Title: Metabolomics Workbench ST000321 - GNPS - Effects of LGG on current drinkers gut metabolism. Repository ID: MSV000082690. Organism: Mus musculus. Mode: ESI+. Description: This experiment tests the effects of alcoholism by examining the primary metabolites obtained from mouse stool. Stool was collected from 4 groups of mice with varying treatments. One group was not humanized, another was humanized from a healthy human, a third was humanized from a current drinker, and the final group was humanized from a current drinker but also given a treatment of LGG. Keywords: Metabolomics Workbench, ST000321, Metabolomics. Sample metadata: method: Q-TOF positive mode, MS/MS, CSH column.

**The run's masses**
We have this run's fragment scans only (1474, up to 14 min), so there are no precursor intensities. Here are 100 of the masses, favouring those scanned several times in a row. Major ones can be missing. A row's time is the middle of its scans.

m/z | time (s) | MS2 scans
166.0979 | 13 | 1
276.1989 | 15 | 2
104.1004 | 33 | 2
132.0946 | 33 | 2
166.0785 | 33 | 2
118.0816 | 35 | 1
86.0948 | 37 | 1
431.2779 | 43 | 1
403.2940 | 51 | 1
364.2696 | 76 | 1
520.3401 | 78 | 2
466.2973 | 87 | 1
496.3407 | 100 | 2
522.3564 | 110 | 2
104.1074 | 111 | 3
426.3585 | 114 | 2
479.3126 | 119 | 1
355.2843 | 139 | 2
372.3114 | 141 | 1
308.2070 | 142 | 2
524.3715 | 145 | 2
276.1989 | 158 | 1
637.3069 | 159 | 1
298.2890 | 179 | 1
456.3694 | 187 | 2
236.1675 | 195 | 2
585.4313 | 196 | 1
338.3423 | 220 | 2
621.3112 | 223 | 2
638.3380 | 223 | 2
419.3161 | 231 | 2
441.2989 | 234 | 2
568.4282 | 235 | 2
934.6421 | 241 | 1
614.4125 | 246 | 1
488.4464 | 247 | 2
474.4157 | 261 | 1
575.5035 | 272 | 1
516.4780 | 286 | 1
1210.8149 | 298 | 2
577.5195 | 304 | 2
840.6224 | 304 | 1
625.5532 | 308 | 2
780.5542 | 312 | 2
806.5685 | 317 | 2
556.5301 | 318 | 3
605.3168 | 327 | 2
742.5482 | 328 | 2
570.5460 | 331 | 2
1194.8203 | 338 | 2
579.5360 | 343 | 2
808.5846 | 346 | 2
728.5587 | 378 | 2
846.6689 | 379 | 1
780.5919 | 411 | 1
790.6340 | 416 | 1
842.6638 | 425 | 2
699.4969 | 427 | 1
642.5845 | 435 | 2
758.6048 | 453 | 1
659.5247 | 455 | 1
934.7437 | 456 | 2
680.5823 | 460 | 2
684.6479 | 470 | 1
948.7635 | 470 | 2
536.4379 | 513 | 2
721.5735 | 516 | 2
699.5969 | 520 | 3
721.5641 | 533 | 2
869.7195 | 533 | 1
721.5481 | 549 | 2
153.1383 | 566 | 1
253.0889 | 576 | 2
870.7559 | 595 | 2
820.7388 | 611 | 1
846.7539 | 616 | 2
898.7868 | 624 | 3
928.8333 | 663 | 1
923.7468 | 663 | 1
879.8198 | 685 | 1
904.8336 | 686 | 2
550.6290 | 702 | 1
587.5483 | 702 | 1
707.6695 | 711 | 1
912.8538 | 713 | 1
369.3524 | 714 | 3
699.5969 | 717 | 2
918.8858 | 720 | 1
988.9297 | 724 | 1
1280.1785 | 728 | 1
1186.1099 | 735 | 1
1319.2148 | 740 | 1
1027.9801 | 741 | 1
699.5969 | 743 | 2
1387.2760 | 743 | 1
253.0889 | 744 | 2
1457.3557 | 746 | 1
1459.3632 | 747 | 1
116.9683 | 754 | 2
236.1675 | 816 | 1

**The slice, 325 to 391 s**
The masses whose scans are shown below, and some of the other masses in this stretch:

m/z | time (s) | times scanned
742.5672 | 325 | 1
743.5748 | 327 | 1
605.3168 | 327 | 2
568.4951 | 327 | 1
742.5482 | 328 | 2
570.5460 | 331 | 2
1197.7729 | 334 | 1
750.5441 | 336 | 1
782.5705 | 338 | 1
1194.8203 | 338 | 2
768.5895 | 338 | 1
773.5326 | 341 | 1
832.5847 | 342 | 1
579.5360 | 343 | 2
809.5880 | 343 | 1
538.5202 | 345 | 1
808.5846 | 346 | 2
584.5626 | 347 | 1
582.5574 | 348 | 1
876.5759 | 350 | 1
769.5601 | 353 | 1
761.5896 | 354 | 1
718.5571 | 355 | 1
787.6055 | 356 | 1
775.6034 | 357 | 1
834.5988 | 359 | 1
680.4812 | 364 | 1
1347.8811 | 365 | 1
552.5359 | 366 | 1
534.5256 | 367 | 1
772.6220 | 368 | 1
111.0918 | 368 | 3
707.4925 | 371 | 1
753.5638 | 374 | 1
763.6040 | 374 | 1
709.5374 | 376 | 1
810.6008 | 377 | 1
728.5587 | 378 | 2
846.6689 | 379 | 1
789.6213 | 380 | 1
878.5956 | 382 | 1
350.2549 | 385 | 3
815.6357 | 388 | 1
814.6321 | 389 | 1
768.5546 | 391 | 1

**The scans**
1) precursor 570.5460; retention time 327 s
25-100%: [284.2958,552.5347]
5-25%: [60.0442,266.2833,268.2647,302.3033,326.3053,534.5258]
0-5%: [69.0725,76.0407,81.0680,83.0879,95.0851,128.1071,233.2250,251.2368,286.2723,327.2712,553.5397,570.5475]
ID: C35H72NO4+; most likely C35H71NO4 as [M+H]+. No structure assigned.
Fragment ions:
- 60.0442 C2H6NO+
- 266.2833 C18H36N+
- 302.3033 C18H40NO2+
- 326.3053 C20H40NO2+
- 534.5258 C35H68NO2+ (2 H2O lost)
- 552.5347 C35H70NO3+ (H2O lost)
- 570.5475 C35H72NO4+ precursor

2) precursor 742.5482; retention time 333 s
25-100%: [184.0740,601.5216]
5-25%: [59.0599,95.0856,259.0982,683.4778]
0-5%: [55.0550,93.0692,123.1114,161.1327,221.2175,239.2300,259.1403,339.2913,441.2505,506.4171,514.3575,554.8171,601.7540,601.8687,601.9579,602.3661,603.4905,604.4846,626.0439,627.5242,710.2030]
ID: Fragments with one fitting formula: 95.0856 C7H11+, 59.0599 C2H7N2+.

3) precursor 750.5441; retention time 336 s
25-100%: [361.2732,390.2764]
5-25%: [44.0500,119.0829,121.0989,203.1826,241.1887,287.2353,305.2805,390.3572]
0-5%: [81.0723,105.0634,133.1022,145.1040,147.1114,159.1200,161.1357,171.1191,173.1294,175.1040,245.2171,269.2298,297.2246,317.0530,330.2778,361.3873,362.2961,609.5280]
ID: The ion is C43H77NO7P+. Class: Glycerophospholipids.
Fragment ions:
- 44.0500 C2H6N+
- 287.2353 C20H31O+
- 361.2732 C23H37O3+
- 390.3572 C22H48NO4+

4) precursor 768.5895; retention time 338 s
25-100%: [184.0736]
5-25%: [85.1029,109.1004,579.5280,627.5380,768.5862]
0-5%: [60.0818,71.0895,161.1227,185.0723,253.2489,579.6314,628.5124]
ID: [M+H]+ of PC O-36:4, C44H82NO7P (rule-based lipid annotation).
Fragment ions:
- 109.1004 C8H13+
- 184.0736 C5H15NO4P+
- 768.5862 C44H83NO7P+ precursor

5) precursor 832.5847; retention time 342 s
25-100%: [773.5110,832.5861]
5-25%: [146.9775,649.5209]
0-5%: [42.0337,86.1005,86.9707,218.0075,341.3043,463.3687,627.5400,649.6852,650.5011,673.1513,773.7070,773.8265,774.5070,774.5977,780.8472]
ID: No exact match. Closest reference: PC 36:4 ([M+Na]+ 804.5514), shifted by +28.0313 (+C2H4). That gives C46H84NO8P ([M+Na]+). The formula is firmer than the structure.
Fragment ions:
- 341.3043 C21H41O3+
- 649.5209 C43H69O4+
- 773.5110 C43H75NaO8P+ (C3H9N lost)
- 832.5861 C46H84NNaO8P+ precursor

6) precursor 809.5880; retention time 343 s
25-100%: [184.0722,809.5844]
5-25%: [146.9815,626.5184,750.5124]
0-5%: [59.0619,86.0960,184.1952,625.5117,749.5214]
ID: Tentative composition C44H84NNaO8P+. Class: Glycerophospholipids. The selected precursor is its M+1 isotope peak.

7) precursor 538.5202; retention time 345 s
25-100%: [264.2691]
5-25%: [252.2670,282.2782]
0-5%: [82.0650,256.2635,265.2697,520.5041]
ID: Cer 18:1;O2/16:0, C34H67NO3, [M+H]+; ceramide by its class-specific fragments. Double-bond positions are not determined.
Fragment ions:
- 252.2670 C17H34N+
- 264.2691 C18H34N+
- 282.2782 C18H36NO+

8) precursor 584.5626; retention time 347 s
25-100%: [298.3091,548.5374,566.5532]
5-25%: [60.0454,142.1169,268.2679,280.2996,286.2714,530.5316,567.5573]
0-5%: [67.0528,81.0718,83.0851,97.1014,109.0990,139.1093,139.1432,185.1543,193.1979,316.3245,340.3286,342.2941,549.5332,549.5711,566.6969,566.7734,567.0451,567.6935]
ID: The ion is C36H74NO4+.

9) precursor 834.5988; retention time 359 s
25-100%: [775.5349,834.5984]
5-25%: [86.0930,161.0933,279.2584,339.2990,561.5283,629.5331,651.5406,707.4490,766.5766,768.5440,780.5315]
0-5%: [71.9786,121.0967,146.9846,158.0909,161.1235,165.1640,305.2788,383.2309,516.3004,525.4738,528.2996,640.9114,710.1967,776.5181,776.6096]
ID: Tentative composition C46H86NNaO8P+.

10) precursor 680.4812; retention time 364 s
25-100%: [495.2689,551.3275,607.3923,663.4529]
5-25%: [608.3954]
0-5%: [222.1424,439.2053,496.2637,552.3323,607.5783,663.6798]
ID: Likely Tris(2,4-di-tert-butylphenyl)phosphate, CC(C)(C)c1ccc(OP(=O)(Oc2ccc(C(C)(C)C)cc2C(C)(C)C)Oc2ccc(C(C)(C)C)cc2C(C)(C)C)c(C(C)(C)C)c1 (C42H63O4P, [M+NH4]+). Class: Organic phosphoric acids and derivatives.
Chance of each structure for C42H63O4P [M+NH4]+:
- Tris(2,4-di-tert-butylphenyl)phosphate, CC(C)(C)c1ccc(OP(=O)(Oc2ccc(C(C)(C)C)cc2C(C)(C)C)Oc2ccc(C(C)(C)C)cc2C(C)(C)C)c(C(C)(C)C)c1 (77%)
- something else (23%)
Fragment ions:
- 551.3275 C34H48O4P+
- 607.3923 C38H56O4P+ (C4H11N lost)
- 663.4529 C42H64O4P+ (NH3 lost)

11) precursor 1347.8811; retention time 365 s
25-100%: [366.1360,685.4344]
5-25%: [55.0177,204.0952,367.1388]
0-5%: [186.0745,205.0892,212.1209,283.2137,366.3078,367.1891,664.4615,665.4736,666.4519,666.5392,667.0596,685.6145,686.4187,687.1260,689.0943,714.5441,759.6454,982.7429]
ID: Elutes with scan 10, and together they fit one molecule, C42H63O4P, as [M+NH4]+ there and [2M+Na]+ here. That would make the ion C84H126NaO8P2+.

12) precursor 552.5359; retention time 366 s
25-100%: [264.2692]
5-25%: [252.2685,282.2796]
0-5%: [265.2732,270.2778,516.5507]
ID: Fragments are those of a ceramide. Mass fits Cer 18:1;O2/17:0, C35H69NO3, as [M+H]+. Double-bond positions are not determined.
Fragment ions:
- 252.2685 C17H34N+
- 264.2692 C18H34N+
- 282.2796 C18H36NO+

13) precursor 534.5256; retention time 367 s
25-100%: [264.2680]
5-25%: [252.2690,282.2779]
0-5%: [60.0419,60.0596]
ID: Lipid: Cer 18:1;O2/17:0 (C35H69NO3, [M+H-H2O]+).
Fragment ions:
- 252.2690 C17H34N+
- 264.2680 C18H34N+
- 282.2779 C18H36NO+

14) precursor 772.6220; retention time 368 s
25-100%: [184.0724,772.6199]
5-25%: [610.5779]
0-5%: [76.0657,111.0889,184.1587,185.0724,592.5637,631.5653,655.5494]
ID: [M+H]+ of PC O-36:2, C44H86NO7P (rule-based lipid annotation). Sum composition; the individual chains are not resolved.
Fragment ions:
- 184.0724 C5H15NO4P+
- 592.5637 C38H74NO3+
- 610.5779 C38H76NO4+
- 772.6199 C44H87NO7P+ precursor

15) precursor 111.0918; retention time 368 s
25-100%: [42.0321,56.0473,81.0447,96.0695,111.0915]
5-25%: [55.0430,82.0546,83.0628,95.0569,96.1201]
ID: The ion is C6H11N2+.

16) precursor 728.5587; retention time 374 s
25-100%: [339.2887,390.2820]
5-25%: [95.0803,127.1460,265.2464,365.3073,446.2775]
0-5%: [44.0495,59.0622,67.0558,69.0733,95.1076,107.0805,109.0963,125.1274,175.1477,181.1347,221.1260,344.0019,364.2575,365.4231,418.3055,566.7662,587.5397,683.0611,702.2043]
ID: The ion is C41H79NO7P+. Class: Glycerophospholipids. A better scan would help confirm this.
Fragment ions:
- 175.1477 C13H19+
- 339.2887 C21H39O3+
- 587.5397 C39H71O3+

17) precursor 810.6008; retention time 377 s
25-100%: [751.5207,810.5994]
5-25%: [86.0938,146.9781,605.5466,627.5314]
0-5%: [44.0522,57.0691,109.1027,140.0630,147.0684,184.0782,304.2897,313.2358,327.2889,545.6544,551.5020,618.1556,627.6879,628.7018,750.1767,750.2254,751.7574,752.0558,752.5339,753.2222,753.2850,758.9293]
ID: Tentative composition C46H85NO8P+. A better scan would help confirm this.

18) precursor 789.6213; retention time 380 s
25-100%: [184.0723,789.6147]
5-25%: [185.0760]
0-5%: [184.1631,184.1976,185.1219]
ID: Tentatively the lipid PC 36:1 (C44H86NO8P, [M+H]+). The selected precursor is its M+1 isotope peak.

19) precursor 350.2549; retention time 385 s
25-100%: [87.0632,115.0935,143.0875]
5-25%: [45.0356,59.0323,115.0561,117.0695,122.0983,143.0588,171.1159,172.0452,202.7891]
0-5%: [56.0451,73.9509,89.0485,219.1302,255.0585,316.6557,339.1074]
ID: Fragments with one fitting formula: 171.1159 C13H15+, 117.0695 C9H9+.

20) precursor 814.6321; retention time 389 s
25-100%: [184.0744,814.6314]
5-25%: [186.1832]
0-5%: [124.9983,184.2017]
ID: [M+H]+ of PC 38:2, C46H88NO8P (rule-based lipid annotation). Sum composition; the individual chains are not resolved.

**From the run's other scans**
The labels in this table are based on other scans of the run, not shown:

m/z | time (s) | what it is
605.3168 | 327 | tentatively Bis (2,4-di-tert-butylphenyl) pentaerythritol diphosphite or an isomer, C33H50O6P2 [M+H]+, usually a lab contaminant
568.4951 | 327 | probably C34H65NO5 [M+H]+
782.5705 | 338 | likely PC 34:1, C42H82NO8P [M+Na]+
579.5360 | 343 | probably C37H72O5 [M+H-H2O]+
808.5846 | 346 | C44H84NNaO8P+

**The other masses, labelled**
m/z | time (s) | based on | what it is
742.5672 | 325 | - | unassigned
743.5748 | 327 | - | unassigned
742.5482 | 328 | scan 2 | unassigned
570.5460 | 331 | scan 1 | probably C35H71NO4 [M+H]+
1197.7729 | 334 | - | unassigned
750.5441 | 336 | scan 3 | C43H77NO7P+
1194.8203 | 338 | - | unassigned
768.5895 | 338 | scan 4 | PC O-36:4, C44H82NO7P [M+H]+
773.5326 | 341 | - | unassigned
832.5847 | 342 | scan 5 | probably C46H84NO8P [M+Na]+
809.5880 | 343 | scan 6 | perhaps an isotope peak of C44H84NNaO8P+
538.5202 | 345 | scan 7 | Cer 18:1;O2/16:0, C34H67NO3 [M+H]+
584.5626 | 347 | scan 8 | probably C36H74NO4+
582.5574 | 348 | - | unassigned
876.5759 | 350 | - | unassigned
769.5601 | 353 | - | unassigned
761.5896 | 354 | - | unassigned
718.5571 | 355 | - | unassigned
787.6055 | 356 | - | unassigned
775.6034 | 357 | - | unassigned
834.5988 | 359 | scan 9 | tentatively C46H86NNaO8P+
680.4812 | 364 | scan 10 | likely Tris(2,4-di-tert-butylphenyl)phosphate, C42H63O4P [M+NH4]+, usually a lab contaminant
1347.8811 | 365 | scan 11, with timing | probably [2M+Na]+ of the molecule that gives 680.4812 (likely Tris(2,4-di-tert-butylphenyl)phosphate), usually a lab contaminant
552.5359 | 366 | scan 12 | Cer 18:1;O2/17:0, C35H69NO3 [M+H]+
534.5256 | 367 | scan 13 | Cer 18:1;O2/17:0, C35H69NO3 [M+H-H2O]+
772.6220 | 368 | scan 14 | PC O-36:2, C44H86NO7P [M+H]+
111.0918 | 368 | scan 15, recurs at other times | probably C6H11N2+ (perhaps background, or a peak's tail)
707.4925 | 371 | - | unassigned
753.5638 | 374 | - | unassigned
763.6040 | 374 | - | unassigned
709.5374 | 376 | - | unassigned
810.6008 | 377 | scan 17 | tentatively C46H85NO8P+
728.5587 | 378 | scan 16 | probably C41H79NO7P+
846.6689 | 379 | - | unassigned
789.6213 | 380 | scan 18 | perhaps an isotope peak of C44H87NO8P+
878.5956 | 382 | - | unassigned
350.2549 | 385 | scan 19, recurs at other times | unassigned (perhaps background, or a peak's tail)
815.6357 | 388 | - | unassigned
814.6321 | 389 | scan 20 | PC 38:2, C46H88NO8P [M+H]+
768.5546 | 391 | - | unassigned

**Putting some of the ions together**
- At 364 s, 2 masses probably come from one molecule, likely Tris(2,4-di-tert-butylphenyl)phosphate (C42H63O4P), usually a lab contaminant: 680.4812 [M+NH4]+ and 1347.8811 [2M+Na]+.